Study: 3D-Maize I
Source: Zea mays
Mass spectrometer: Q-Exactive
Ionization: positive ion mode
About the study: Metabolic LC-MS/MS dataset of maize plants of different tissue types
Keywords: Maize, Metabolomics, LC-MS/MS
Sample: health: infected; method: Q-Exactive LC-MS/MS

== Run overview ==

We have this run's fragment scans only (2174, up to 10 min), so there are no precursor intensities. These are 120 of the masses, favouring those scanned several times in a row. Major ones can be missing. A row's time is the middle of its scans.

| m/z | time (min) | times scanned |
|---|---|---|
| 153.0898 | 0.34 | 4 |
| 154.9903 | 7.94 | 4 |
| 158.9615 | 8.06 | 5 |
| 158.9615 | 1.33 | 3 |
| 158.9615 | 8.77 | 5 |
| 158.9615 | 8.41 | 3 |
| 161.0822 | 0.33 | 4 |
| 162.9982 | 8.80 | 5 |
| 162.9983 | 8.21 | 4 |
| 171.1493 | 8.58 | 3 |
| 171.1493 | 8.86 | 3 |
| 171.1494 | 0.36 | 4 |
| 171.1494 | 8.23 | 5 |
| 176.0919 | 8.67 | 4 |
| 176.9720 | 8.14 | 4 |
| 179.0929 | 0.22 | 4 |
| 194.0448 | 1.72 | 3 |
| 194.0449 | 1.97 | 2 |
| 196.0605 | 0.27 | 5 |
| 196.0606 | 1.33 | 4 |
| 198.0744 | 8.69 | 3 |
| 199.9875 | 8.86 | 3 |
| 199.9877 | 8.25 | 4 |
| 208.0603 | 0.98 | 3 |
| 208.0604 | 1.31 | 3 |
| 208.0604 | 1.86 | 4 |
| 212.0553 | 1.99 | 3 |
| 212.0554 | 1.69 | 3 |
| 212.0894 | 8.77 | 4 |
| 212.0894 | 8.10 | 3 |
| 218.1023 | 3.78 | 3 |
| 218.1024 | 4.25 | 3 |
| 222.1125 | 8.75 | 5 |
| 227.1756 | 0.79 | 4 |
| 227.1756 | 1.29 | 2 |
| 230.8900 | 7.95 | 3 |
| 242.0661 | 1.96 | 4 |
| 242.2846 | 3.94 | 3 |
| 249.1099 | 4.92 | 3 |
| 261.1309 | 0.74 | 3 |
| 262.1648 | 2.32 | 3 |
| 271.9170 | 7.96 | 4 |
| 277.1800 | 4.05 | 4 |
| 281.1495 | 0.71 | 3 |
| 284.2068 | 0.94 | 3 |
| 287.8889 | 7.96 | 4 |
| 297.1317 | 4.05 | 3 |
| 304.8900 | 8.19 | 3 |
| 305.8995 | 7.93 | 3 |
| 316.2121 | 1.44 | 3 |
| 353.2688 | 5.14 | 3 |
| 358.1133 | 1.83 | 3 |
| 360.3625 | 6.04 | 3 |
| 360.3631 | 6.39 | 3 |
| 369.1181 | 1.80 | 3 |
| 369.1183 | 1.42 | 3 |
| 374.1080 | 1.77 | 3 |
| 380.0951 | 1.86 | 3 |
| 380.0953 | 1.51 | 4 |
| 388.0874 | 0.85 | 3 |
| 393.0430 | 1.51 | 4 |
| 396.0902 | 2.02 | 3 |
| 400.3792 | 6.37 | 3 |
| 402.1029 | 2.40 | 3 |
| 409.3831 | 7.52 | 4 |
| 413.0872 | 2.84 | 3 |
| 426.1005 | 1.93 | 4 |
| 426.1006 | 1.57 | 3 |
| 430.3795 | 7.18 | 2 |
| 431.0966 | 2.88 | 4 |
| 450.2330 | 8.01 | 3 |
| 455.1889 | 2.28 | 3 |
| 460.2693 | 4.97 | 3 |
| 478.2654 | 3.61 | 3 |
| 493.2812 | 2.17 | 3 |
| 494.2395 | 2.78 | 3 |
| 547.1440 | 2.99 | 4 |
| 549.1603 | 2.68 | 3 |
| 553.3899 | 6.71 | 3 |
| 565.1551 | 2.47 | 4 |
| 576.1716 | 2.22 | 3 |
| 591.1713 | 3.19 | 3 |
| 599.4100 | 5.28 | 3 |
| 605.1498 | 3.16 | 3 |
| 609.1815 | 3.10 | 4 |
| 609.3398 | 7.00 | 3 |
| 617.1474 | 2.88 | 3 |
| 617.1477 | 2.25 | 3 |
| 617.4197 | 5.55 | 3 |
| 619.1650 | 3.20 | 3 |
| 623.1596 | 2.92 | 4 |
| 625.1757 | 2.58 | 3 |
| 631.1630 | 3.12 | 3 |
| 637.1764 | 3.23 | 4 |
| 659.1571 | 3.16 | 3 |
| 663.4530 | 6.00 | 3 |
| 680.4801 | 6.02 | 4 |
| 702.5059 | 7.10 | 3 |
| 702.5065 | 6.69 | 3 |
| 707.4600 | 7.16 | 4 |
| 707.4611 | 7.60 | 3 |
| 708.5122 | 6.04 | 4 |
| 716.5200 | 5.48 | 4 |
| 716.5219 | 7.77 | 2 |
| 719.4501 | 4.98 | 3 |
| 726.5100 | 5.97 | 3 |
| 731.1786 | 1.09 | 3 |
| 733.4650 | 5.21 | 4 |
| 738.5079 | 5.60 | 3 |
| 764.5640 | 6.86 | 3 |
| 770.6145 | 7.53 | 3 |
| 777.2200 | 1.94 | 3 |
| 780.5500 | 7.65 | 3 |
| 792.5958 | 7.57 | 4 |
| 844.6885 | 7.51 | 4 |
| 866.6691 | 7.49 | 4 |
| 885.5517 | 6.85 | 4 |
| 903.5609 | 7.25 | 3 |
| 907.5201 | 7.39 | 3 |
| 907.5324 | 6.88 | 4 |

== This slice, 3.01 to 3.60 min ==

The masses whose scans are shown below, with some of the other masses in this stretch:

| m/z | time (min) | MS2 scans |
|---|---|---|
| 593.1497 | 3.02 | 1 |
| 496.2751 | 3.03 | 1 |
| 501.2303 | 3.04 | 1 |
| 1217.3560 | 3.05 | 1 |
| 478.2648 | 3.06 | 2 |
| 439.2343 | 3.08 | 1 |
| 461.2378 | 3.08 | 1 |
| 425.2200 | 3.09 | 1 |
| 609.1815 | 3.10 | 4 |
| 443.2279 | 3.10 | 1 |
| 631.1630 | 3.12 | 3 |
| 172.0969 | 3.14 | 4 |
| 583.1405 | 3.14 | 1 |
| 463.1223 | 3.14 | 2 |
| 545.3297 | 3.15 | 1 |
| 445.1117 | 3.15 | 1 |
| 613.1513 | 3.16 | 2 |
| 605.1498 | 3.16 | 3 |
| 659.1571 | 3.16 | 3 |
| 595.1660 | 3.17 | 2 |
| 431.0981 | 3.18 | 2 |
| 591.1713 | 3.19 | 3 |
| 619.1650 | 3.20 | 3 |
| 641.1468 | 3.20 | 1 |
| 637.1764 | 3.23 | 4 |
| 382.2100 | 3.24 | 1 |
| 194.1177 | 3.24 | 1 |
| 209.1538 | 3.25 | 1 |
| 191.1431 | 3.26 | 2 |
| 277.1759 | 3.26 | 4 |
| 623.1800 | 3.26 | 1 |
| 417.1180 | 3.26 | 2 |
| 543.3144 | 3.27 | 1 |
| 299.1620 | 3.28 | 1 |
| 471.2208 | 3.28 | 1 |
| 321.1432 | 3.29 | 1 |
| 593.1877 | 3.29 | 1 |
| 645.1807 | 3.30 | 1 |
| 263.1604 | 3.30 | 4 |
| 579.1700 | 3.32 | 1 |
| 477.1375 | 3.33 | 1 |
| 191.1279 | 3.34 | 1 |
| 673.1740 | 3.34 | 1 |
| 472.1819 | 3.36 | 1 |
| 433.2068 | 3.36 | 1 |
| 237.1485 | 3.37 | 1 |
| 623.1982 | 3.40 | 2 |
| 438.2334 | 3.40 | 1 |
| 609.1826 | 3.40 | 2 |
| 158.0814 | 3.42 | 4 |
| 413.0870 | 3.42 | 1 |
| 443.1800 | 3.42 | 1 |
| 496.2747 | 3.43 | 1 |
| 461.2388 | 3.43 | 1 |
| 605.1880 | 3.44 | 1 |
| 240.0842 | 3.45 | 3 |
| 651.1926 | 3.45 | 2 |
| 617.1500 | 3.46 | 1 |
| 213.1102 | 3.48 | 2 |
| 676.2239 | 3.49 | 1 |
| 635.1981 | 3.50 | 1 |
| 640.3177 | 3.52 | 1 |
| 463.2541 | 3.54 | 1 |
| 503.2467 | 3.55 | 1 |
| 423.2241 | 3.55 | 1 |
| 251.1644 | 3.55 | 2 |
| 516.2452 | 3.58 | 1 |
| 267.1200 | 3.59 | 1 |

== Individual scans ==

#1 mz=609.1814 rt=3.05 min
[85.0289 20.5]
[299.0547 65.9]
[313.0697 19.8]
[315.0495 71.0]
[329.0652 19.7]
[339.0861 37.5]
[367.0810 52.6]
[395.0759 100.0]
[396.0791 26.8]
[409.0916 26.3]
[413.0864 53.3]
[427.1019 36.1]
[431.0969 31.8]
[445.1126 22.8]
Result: Formula C28H32O15, ion [M+H]+. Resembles Diosmin (COc1ccc(-c2cc(=O)c3c(O)cc(OC4OC(COC5OC(C)C(O)C(O)C5O)C(O)C(O)C4O)cc3o2)cc1O) but not peak for peak; possibly an isomer.
Annotated peaks:
- 329.0652 C17H13O7+
- 339.0861 C19H15O6+
- 367.0810 C20H15O7+
- 413.0864 C21H17O9+
- 431.0969 C21H19O10+
- 445.1126 C22H21O10+

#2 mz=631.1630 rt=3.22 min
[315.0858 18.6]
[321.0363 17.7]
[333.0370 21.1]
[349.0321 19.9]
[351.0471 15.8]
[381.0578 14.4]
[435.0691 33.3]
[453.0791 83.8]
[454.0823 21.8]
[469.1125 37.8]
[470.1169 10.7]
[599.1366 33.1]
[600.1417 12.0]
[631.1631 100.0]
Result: Elutes with scan 1, and together they fit one molecule, C28H32O15, as [M+H]+ there and [M+Na]+ here. The ion is then C28H32NaO15+.
Annotated peaks:
- 321.0363 C16H10NaO6+
- 333.0370 C17H10NaO6+
- 349.0321 C17H10NaO7+
- 351.0471 C17H12NaO7+
- 381.0578 C18H14NaO8+
- 435.0691 C21H16NaO9+
- 453.0791 C21H18NaO10+
- 469.1125 C22H22NaO10+
- 599.1366 C27H28NaO14+ loss of CH4O
- 631.1631 C28H32NaO15+ (precursor)

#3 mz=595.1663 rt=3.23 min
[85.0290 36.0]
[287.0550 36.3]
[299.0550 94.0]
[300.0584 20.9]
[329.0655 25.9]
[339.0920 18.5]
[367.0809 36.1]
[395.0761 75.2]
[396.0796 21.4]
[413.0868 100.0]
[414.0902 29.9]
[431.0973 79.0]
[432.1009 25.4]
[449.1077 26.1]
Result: Ion formula C27H31O15+; adduct and structure open. (p = 1.00).
Annotated peaks:
- 85.0290 C4H5O2+
- 287.0550 C15H11O6+
- 299.0550 C16H11O6+
- 329.0655 C17H13O7+
- 339.0920 C12H19O11+
- 367.0809 C20H15O7+
- 413.0868 C21H17O9+
- 431.0973 C21H19O10+
- 449.1077 C21H21O11+

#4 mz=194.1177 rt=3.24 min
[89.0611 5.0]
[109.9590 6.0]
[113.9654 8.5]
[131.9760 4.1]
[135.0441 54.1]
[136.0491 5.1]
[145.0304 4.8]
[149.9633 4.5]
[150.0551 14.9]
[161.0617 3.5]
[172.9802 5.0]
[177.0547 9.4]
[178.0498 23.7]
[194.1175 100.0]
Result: Ion formula C11H16NO2+; adduct and structure open. (p = 0.98).
Annotated peaks:
- 135.0441 C8H7O2+ loss of C3H9N
- 150.0551 C8H8NO2+ loss of C3H8
- 194.1175 C11H16NO2+ (precursor)

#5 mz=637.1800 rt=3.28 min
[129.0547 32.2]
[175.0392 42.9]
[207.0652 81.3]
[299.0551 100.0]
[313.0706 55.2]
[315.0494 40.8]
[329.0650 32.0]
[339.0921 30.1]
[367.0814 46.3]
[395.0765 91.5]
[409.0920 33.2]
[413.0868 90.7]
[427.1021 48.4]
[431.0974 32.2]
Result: Likely formula C29H32O16 ([M+H]+, ion C29H33O16+). (p = 0.97).
Annotated peaks:
- 129.0547 C6H9O3+
- 175.0392 C10H7O3+
- 207.0652 C11H11O4+
- 299.0551 C16H11O6+
- 313.0706 C17H13O6+
- 315.0494 C16H11O7+
- 329.0650 C17H13O7+
- 339.0921 C12H19O11+
- 367.0814 C20H15O7+
- 395.0765 C21H15O8+
- 409.0920 C22H17O8+
- 413.0868 C21H17O9+
- 427.1021 C22H19O9+
- 431.0974 C21H19O10+

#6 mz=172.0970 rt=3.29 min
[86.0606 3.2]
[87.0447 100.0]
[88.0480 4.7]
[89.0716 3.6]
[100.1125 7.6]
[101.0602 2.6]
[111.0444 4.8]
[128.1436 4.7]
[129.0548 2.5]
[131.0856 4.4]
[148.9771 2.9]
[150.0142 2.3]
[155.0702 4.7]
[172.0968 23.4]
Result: Ion formula C8H14NO3+; adduct and structure open. (p = 0.99).
Annotated peaks:
- 87.0447 C4H7O2+ loss of C4H7NO
- 100.1125 C6H14N+ loss of C2O3
- 111.0444 C6H7O2+ loss of C2H7NO
- 155.0702 C8H11O3+ loss of NH3
- 172.0968 C8H14NO3+ (precursor)

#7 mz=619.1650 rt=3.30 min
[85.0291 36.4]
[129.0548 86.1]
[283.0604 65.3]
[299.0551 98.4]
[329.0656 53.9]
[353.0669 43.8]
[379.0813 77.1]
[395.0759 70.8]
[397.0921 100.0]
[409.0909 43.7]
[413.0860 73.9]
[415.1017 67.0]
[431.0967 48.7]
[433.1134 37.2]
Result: Likely formula C29H30O15 ([M+H]+, ion C29H31O15+). (p = 0.85).
Annotated peaks:
- 85.0291 C4H5O2+
- 129.0548 C6H9O3+
- 283.0604 C16H11O5+
- 299.0551 C16H11O6+
- 329.0656 C17H13O7+
- 353.0669 C19H13O7+
- 379.0813 C21H15O7+
- 395.0759 C21H15O8+
- 397.0921 C21H17O8+
- 409.0909 C22H17O8+
- 413.0860 C21H17O9+
- 415.1017 C21H19O9+
- 431.0967 C21H19O10+
- 433.1134 C21H21O10+

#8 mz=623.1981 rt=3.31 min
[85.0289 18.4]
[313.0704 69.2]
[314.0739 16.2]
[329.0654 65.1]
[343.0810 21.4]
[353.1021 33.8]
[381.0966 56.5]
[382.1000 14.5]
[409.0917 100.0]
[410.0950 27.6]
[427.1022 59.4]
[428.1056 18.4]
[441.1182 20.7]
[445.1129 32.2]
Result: Likely formula C29H34O15 ([M+H]+, ion C29H35O15+). (p = 0.77).
Annotated peaks:
- 85.0289 C4H5O2+
- 313.0704 C17H13O6+
- 329.0654 C17H13O7+
- 343.0810 C18H15O7+
- 353.1021 C20H17O6+
- 381.0966 C21H17O7+
- 427.1022 C22H19O9+
- 441.1182 C23H21O9+
- 445.1129 C22H21O10+

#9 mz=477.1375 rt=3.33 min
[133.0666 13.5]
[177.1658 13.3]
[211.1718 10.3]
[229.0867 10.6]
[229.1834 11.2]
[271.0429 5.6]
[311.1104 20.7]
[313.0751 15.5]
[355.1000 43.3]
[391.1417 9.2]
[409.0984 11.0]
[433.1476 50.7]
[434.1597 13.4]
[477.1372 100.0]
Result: Likely formula C21H26O11 ([M+Na]+, ion C21H26NaO11+). (p = 0.77).
Annotated peaks:
- 229.0867 C14H13O3+
- 271.0429 C9H12NaO8+
- 311.1104 C13H20NaO7+
- 313.0751 C8H18NaO11+
- 355.1000 C14H20NaO9+
- 433.1476 C20H26NaO9+ loss of CO2
- 477.1372 C21H26NaO11+ (precursor)

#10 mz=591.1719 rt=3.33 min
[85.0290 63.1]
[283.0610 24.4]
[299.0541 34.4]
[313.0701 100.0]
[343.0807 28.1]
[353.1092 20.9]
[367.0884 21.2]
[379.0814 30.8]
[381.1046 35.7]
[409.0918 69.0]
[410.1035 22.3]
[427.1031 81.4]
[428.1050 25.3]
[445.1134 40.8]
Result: Likely formula C28H30O14 ([M+H]+, ion C28H31O14+). (p = 0.75).
Annotated peaks:
- 85.0290 C4H5O2+
- 283.0610 C16H11O5+
- 313.0701 C17H13O6+
- 343.0807 C18H15O7+
- 353.1092 C13H21O11+
- 367.0884 C13H19O12+
- 379.0814 C21H15O7+
- 381.1046 C14H21O12+
- 409.0918 C22H17O8+
- 427.1031 C22H19O9+
- 445.1134 C22H21O10+

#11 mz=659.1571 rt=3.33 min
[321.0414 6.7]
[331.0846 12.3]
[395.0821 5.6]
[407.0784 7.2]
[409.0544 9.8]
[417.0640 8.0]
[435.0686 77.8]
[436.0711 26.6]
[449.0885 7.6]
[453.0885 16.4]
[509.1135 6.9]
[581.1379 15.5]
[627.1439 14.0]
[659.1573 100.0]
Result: Elutes with scan 5, and the two masses fit one molecule, C29H32O16, as [M+H]+ there and [M+Na]+ here. The ion is then C29H32NaO16+.
Annotated peaks:
- 407.0784 C22H15O8+
- 417.0640 C14H18NaO13+
- 435.0686 C21H16NaO9+
- 453.0885 C16H21O15+
- 659.1573 C29H32NaO16+ (precursor)

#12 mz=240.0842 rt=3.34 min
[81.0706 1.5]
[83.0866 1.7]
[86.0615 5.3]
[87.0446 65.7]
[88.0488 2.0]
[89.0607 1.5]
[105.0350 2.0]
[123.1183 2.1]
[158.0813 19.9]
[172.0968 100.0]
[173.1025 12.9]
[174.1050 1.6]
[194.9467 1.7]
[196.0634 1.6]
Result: Likely formula C9H15NO5 ([M+Na]+, ion C9H15NNaO5+). This ion alone may not settle the call. (p = 0.92).
Annotated peaks:
- 87.0446 C4H7O2+
- 158.0813 C7H12NO3+ loss of C2H3NaO2
- 172.0968 C8H14NO3+ loss of CHNaO2

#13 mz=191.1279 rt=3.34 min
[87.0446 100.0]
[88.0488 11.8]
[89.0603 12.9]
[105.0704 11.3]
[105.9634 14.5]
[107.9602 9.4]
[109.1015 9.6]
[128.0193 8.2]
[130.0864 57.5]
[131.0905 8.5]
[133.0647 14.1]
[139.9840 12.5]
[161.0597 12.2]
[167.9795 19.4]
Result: Likely formula C9H18O4 ([M+H]+, ion C9H19O4+). Much of the strong signal is not assigned to this ion.

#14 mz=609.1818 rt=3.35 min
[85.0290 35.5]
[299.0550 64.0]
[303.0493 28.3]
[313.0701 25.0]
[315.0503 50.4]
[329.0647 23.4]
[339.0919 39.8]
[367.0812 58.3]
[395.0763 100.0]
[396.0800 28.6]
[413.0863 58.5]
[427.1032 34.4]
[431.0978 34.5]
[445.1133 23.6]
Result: Ion formula C28H33O15+; adduct and structure open. (p = 0.99).
Annotated peaks:
- 85.0290 C4H5O2+
- 299.0550 C16H11O6+
- 303.0493 C15H11O7+
- 313.0701 C17H13O6+
- 315.0503 C16H11O7+
- 339.0919 C12H19O11+
- 367.0812 C20H15O7+
- 413.0863 C21H17O9+
- 427.1032 C22H19O9+
- 431.0978 C21H19O10+
- 445.1133 C22H21O10+

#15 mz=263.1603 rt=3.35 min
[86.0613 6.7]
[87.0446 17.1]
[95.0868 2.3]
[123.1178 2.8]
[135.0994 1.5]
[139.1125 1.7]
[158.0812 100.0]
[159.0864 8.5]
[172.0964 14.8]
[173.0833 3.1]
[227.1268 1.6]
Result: Best ion formula, uncertain: C11H23N2O5+. (p = 0.80).
Annotated peaks:
- 87.0446 C4H7O2+
- 158.0812 C7H12NO3+
- 172.0964 C8H14NO3+ loss of C3H9NO2
Possible structures (probability):
- 0.06 NCCOCCOCCNC(=O)CCCC(=O)O as [M+H]+
- 0.06 2-(butanoylamino)-5-ethoxy-5-oxopentanoic acid, CCCC(=O)NC(CCC(=O)OCC)C(=O)O as [M+NH4]+
- 0.88 not listed

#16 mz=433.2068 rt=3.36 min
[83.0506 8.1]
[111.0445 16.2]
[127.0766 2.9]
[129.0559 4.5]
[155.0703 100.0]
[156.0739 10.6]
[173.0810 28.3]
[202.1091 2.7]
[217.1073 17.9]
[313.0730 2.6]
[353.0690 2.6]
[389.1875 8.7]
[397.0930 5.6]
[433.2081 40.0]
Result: Best ion formula, uncertain: C20H33O10+. This ion alone may not settle the call. (p = 0.68).
Annotated peaks:
- 111.0445 C6H7O2+
- 155.0703 C8H11O3+
- 173.0810 C8H13O4+
- 217.1073 C10H17O5+
- 433.2081 C20H33O10+ (precursor)

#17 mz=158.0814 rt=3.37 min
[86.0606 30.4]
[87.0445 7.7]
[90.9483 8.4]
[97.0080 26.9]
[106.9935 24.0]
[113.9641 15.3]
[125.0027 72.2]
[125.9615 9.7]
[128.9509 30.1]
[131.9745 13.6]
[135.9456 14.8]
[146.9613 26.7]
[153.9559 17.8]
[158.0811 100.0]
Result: Ion formula C7H12NO3+; adduct and structure open. This ion alone may not settle the call. Much of the strong signal is not assigned to this ion.

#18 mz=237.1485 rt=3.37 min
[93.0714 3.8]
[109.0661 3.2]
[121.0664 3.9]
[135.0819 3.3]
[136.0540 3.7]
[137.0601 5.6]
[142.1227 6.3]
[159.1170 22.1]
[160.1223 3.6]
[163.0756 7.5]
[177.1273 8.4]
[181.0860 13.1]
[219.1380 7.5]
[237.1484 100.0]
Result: Likely formula C14H20O3 ([M+H]+, ion C14H21O3+). A better scan would help confirm this. (p = 0.86).
Annotated peaks:
- 137.0601 C8H9O2+
- 159.1170 C12H15+ loss of C2H6O3
- 163.0756 C10H11O2+ loss of C4H10O
- 177.1273 C12H17O+ loss of C2H4O2
- 181.0860 C10H13O3+ loss of C4H8
- 219.1380 C14H19O2+ loss of H2O
- 237.1484 C14H21O3+ (precursor)

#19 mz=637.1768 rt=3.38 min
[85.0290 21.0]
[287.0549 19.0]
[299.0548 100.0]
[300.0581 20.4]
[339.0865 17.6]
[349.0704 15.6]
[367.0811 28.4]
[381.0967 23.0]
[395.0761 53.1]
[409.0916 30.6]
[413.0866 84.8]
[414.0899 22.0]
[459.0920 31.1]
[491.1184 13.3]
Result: Likely formula C29H32O16 ([M+H]+, ion C29H33O16+). (p = 0.99).
Annotated peaks:
- 85.0290 C4H5O2+
- 287.0549 C15H11O6+
- 299.0548 C16H11O6+
- 339.0865 C19H15O6+
- 349.0704 C20H13O6+
- 367.0811 C20H15O7+
- 381.0967 C21H17O7+
- 395.0761 C21H15O8+
- 409.0916 C22H17O8+
- 413.0866 C21H17O9+
- 459.0920 C22H19O11+
- 491.1184 C23H23O12+

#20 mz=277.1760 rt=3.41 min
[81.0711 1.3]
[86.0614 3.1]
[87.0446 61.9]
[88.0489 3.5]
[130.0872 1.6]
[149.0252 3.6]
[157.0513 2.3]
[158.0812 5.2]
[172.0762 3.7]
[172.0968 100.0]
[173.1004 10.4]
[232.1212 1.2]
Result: Best ion formula, uncertain: C12H25N2O5+. (p = 0.90).
Annotated peaks:
- 87.0446 C4H7O2+
- 158.0812 C7H12NO3+
- 172.0968 C8H14NO3+

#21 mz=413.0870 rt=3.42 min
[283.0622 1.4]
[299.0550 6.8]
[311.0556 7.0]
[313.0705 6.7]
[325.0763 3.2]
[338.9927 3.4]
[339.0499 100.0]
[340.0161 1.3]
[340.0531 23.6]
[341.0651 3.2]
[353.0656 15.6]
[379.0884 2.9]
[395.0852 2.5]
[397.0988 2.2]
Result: Likely formula C21H16O9 ([M+H]+, ion C21H17O9+). (p = 0.83).
Annotated peaks:
- 299.0550 C16H11O6+
- 311.0556 C17H11O6+
- 313.0705 C17H13O6+
- 339.0499 C18H11O7+ loss of C3H6O2
- 353.0656 C19H13O7+ loss of C2H4O2

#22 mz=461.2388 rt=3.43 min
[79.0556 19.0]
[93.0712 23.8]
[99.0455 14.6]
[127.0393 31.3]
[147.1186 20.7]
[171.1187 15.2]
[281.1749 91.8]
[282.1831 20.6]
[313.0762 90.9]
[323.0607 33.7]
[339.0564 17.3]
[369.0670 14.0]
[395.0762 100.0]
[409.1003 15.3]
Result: Precursor loses C6H12O6 to 281.1749. By mass alone: 127.0393 C6H7O3+.

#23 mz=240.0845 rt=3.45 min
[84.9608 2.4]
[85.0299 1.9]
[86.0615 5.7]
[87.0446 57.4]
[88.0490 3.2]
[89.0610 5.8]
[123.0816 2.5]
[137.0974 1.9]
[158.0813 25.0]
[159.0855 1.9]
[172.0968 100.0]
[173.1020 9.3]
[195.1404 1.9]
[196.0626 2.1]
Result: Likely formula C9H15NO5 ([M+Na]+, ion C9H15NNaO5+). This ion alone may not settle the call. (p = 0.92).
Annotated peaks:
- 87.0446 C4H7O2+
- 158.0813 C7H12NO3+ loss of C2H3NaO2
- 172.0968 C8H14NO3+ loss of CHNaO2

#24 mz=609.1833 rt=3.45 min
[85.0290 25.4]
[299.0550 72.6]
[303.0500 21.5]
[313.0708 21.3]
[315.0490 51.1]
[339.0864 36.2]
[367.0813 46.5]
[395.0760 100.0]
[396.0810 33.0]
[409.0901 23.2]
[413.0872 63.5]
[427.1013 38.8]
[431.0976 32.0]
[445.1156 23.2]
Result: Ion formula C28H33O15+; adduct and structure open. (p = 0.99).
Annotated peaks:
- 85.0290 C4H5O2+
- 299.0550 C16H11O6+
- 303.0500 C15H11O7+
- 313.0708 C17H13O6+
- 339.0864 C19H15O6+
- 367.0813 C20H15O7+
- 413.0872 C21H17O9+
- 431.0976 C21H19O10+
- 445.1156 C22H21O10+

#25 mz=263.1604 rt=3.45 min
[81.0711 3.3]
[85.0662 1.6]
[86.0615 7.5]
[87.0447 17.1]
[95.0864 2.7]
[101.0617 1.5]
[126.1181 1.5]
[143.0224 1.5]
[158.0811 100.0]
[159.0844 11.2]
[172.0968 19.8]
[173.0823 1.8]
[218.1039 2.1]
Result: Best ion formula, uncertain: C11H23N2O5+. (p = 0.80).
Annotated peaks:
- 87.0447 C4H7O2+
- 158.0811 C7H12NO3+
- 172.0968 C8H14NO3+ loss of C3H9NO2
Possible structures (probability):
- 0.06 NCCOCCOCCNC(=O)CCCC(=O)O as [M+H]+
- 0.06 2-(butanoylamino)-5-ethoxy-5-oxopentanoic acid, CCCC(=O)NC(CCC(=O)OCC)C(=O)O as [M+NH4]+
- 0.88 not listed

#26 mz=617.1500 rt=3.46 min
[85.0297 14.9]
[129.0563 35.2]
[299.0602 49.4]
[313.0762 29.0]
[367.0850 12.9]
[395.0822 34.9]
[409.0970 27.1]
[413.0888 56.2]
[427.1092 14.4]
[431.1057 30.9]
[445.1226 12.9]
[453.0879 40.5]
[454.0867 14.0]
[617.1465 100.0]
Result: [M+Na]+ of C27H30O15; a weak lead is 2''-O-rhamnosylisoorietin, CC1OC(OC2C(c3c(O)cc4oc(-c5ccc(O)c(O)c5)cc(=O)c4c3O)OC(CO)C(O)C2O)C(O)C(O)C1O or something close to it. This ion alone may not settle the call. (p = 0.60).
Annotated peaks:
- 367.0850 C11H20NaO12+
- 413.0888 C21H17O9+
- 427.1092 C15H23O14+
- 431.1057 C14H23O15+
- 454.0867 C21H19NaO10+•
- 617.1465 C27H30NaO15+ (precursor)

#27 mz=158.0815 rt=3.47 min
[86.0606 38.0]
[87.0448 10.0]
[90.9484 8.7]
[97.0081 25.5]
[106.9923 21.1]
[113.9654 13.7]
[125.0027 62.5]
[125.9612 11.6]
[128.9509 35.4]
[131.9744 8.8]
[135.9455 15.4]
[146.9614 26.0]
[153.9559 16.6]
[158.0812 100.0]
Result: Ion formula C7H12NO3+; adduct and structure open. This ion alone may not settle the call. Much of the strong signal is not assigned to this ion.

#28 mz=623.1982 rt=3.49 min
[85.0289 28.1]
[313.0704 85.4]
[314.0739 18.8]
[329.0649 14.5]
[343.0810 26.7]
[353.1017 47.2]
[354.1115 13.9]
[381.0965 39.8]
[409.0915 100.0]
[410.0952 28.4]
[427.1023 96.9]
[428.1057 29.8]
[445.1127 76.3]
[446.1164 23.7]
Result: Likely formula C29H34O15 ([M+H]+, ion C29H35O15+). (p = 0.77).
Annotated peaks:
- 85.0289 C4H5O2+
- 313.0704 C17H13O6+
- 329.0649 C17H13O7+
- 343.0810 C18H15O7+
- 353.1017 C20H17O6+
- 354.1115 C20H18O6+•
- 381.0965 C21H17O7+
- 427.1023 C22H19O9+
- 445.1127 C22H21O10+

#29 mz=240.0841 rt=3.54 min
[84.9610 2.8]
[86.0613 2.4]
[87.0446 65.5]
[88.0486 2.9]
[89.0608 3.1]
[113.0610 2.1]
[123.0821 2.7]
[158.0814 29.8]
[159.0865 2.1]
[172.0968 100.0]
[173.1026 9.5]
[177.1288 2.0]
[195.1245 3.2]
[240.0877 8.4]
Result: Likely formula C9H15NO5 ([M+Na]+, ion C9H15NNaO5+). This ion alone may not settle the call. (p = 0.92).
Annotated peaks:
- 87.0446 C4H7O2+
- 158.0814 C7H12NO3+ loss of C2H3NaO2
- 172.0968 C8H14NO3+ loss of CHNaO2

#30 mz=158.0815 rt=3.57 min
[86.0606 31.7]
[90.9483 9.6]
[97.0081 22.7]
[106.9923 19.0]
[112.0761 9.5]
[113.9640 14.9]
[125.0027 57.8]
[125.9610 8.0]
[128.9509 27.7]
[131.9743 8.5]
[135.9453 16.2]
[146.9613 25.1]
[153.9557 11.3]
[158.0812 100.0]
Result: Ion formula C7H12NO3+; adduct and structure open. This ion alone may not settle the call. Much of the strong signal is not assigned to this ion.

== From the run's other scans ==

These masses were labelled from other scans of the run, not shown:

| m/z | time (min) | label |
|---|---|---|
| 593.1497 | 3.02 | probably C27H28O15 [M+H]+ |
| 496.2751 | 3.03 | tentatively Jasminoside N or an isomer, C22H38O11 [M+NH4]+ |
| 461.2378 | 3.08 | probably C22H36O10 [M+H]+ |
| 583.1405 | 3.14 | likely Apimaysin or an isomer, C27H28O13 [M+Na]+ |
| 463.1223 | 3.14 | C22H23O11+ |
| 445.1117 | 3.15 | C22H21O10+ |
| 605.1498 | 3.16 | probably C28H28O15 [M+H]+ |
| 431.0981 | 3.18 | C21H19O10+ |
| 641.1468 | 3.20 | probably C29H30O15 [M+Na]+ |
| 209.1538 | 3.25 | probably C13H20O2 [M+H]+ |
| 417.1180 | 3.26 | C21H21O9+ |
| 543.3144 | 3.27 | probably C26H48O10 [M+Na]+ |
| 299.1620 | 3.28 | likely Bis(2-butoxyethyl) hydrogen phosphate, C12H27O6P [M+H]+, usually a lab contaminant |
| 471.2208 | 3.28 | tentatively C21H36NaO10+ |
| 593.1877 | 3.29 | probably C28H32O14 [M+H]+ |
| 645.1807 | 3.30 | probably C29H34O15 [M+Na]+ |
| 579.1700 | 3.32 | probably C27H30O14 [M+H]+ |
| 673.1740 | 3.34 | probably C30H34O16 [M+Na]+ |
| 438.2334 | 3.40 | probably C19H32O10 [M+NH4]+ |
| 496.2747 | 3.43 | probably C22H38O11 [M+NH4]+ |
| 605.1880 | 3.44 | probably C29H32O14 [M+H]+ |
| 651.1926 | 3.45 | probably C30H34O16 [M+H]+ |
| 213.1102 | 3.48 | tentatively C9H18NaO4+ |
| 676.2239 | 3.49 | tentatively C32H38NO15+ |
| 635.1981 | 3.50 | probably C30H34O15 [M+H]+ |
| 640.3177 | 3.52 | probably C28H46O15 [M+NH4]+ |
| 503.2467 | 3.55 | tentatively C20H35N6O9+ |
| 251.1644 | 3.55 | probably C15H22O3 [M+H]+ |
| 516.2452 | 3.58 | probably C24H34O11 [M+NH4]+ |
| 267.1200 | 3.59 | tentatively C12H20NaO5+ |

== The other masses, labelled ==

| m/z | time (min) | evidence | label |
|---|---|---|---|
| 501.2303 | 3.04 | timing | probably [M+Na]+ of the molecule that gives 496.2751 (tentatively Jasminoside N or an isomer) |
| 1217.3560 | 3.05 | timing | probably [2M+H]+ of the molecule that gives 609.1815 (tentatively Diosmin or an isomer) |
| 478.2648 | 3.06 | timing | probably [M+NH4]+ of the molecule that gives 461.2378 (C22H36O10) |
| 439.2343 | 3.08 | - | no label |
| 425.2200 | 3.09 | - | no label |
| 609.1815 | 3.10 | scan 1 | tentatively Diosmin or an isomer, C28H32O15 [M+H]+ |
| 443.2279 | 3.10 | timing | probably [M+H-H2O]+ of the molecule that gives 461.2378 (C22H36O10) |
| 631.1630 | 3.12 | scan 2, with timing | probably [M+Na]+ of the molecule that gives 609.1815 (tentatively Diosmin or an isomer) |
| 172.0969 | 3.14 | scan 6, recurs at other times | C8H14NO3+ (perhaps background, or a peak's tail) |
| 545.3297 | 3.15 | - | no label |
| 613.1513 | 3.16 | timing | probably [M+Na]+ of the molecule that gives 591.1713 (C28H30O14) |
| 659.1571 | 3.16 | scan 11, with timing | probably [M+Na]+ of the molecule that gives 637.1764 (C29H32O16) |
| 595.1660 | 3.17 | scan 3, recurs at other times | C27H31O15+ (perhaps background, or a peak's tail) |
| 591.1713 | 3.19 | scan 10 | probably C28H30O14 [M+H]+ |
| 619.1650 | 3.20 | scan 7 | probably C29H30O15 [M+H]+ |
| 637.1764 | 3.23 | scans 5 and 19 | probably C29H32O16 [M+H]+ |
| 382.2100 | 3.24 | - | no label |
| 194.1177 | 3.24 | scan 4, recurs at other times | C11H16NO2+ (perhaps background, or a peak's tail) |
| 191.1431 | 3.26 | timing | probably [M+H-H2O]+ of the molecule that gives 209.1538 (C13H20O2) |
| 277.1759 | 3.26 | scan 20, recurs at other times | tentatively C12H25N2O5+ (perhaps background, or a peak's tail) |
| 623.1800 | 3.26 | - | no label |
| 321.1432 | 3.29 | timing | probably [M+Na]+ of the molecule that gives 299.1620 (likely Bis(2-butoxyethyl) hydrogen phosphate), usually a lab contaminant |
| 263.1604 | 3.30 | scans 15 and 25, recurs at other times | tentatively C11H23N2O5+ (perhaps background, or a peak's tail) |
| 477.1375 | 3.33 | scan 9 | probably C21H26O11 [M+Na]+ |
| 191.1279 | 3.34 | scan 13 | probably C9H18O4 [M+H]+ (the spectrum may be mixed) |
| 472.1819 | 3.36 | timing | probably [M+NH4]+ of the molecule that gives 477.1375 (C21H26O11) |
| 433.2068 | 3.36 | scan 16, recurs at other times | tentatively C20H33O10+ (perhaps background, or a peak's tail) |
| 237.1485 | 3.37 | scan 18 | probably C14H20O3 [M+H]+ |
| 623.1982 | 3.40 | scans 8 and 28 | probably C29H34O15 [M+H]+ |
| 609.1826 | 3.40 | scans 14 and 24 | C28H33O15+ |
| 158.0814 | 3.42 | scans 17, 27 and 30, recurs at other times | probably C7H12NO3+ (the spectrum may be mixed) (perhaps background, or a peak's tail) |
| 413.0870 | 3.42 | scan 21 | probably C21H16O9 [M+H]+ |
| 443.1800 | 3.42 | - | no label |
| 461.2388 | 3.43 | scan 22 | no label |
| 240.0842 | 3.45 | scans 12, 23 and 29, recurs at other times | probably C9H15NO5 [M+Na]+ (perhaps background, or a peak's tail) |
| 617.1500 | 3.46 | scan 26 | tentatively 2''-O-rhamnosylisoorietin or an isomer, C27H30O15 [M+Na]+ |
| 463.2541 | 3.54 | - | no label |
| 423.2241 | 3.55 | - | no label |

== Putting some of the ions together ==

- At 3.03 min, 2 masses probably come from one molecule, tentatively Jasminoside N or an isomer (C22H38O11): 496.2751 [M+NH4]+ and 501.2303 [M+Na]+.
- At 3.08 min, 3 masses probably come from one molecule, C22H36O10: 461.2378 [M+H]+, 478.2648 [M+NH4]+ and 443.2279 [M+H-H2O]+.
- At 3.10 min, 3 masses probably come from one molecule, tentatively Diosmin or an isomer (C28H32O15): 609.1815 [M+H]+, 631.1630 [M+Na]+ and 1217.3560 [2M+H]+.
- At 3.19 min, 2 masses probably come from one molecule, C28H30O14: 591.1713 [M+H]+ and 613.1513 [M+Na]+.
- At 3.23 min, 2 masses probably come from one molecule, C29H32O16: 637.1764 [M+H]+ and 659.1571 [M+Na]+.
- At 3.25 min, 2 masses probably come from one molecule, C13H20O2: 209.1538 [M+H]+ and 191.1431 [M+H-H2O]+.
- At 3.28 min, 2 masses probably come from one molecule, likely Bis(2-butoxyethyl) hydrogen phosphate (C12H27O6P), usually a lab contaminant: 299.1620 [M+H]+ and 321.1432 [M+Na]+.
- At 3.33 min, 2 masses probably come from one molecule, C21H26O11: 477.1375 [M+Na]+ and 472.1819 [M+NH4]+.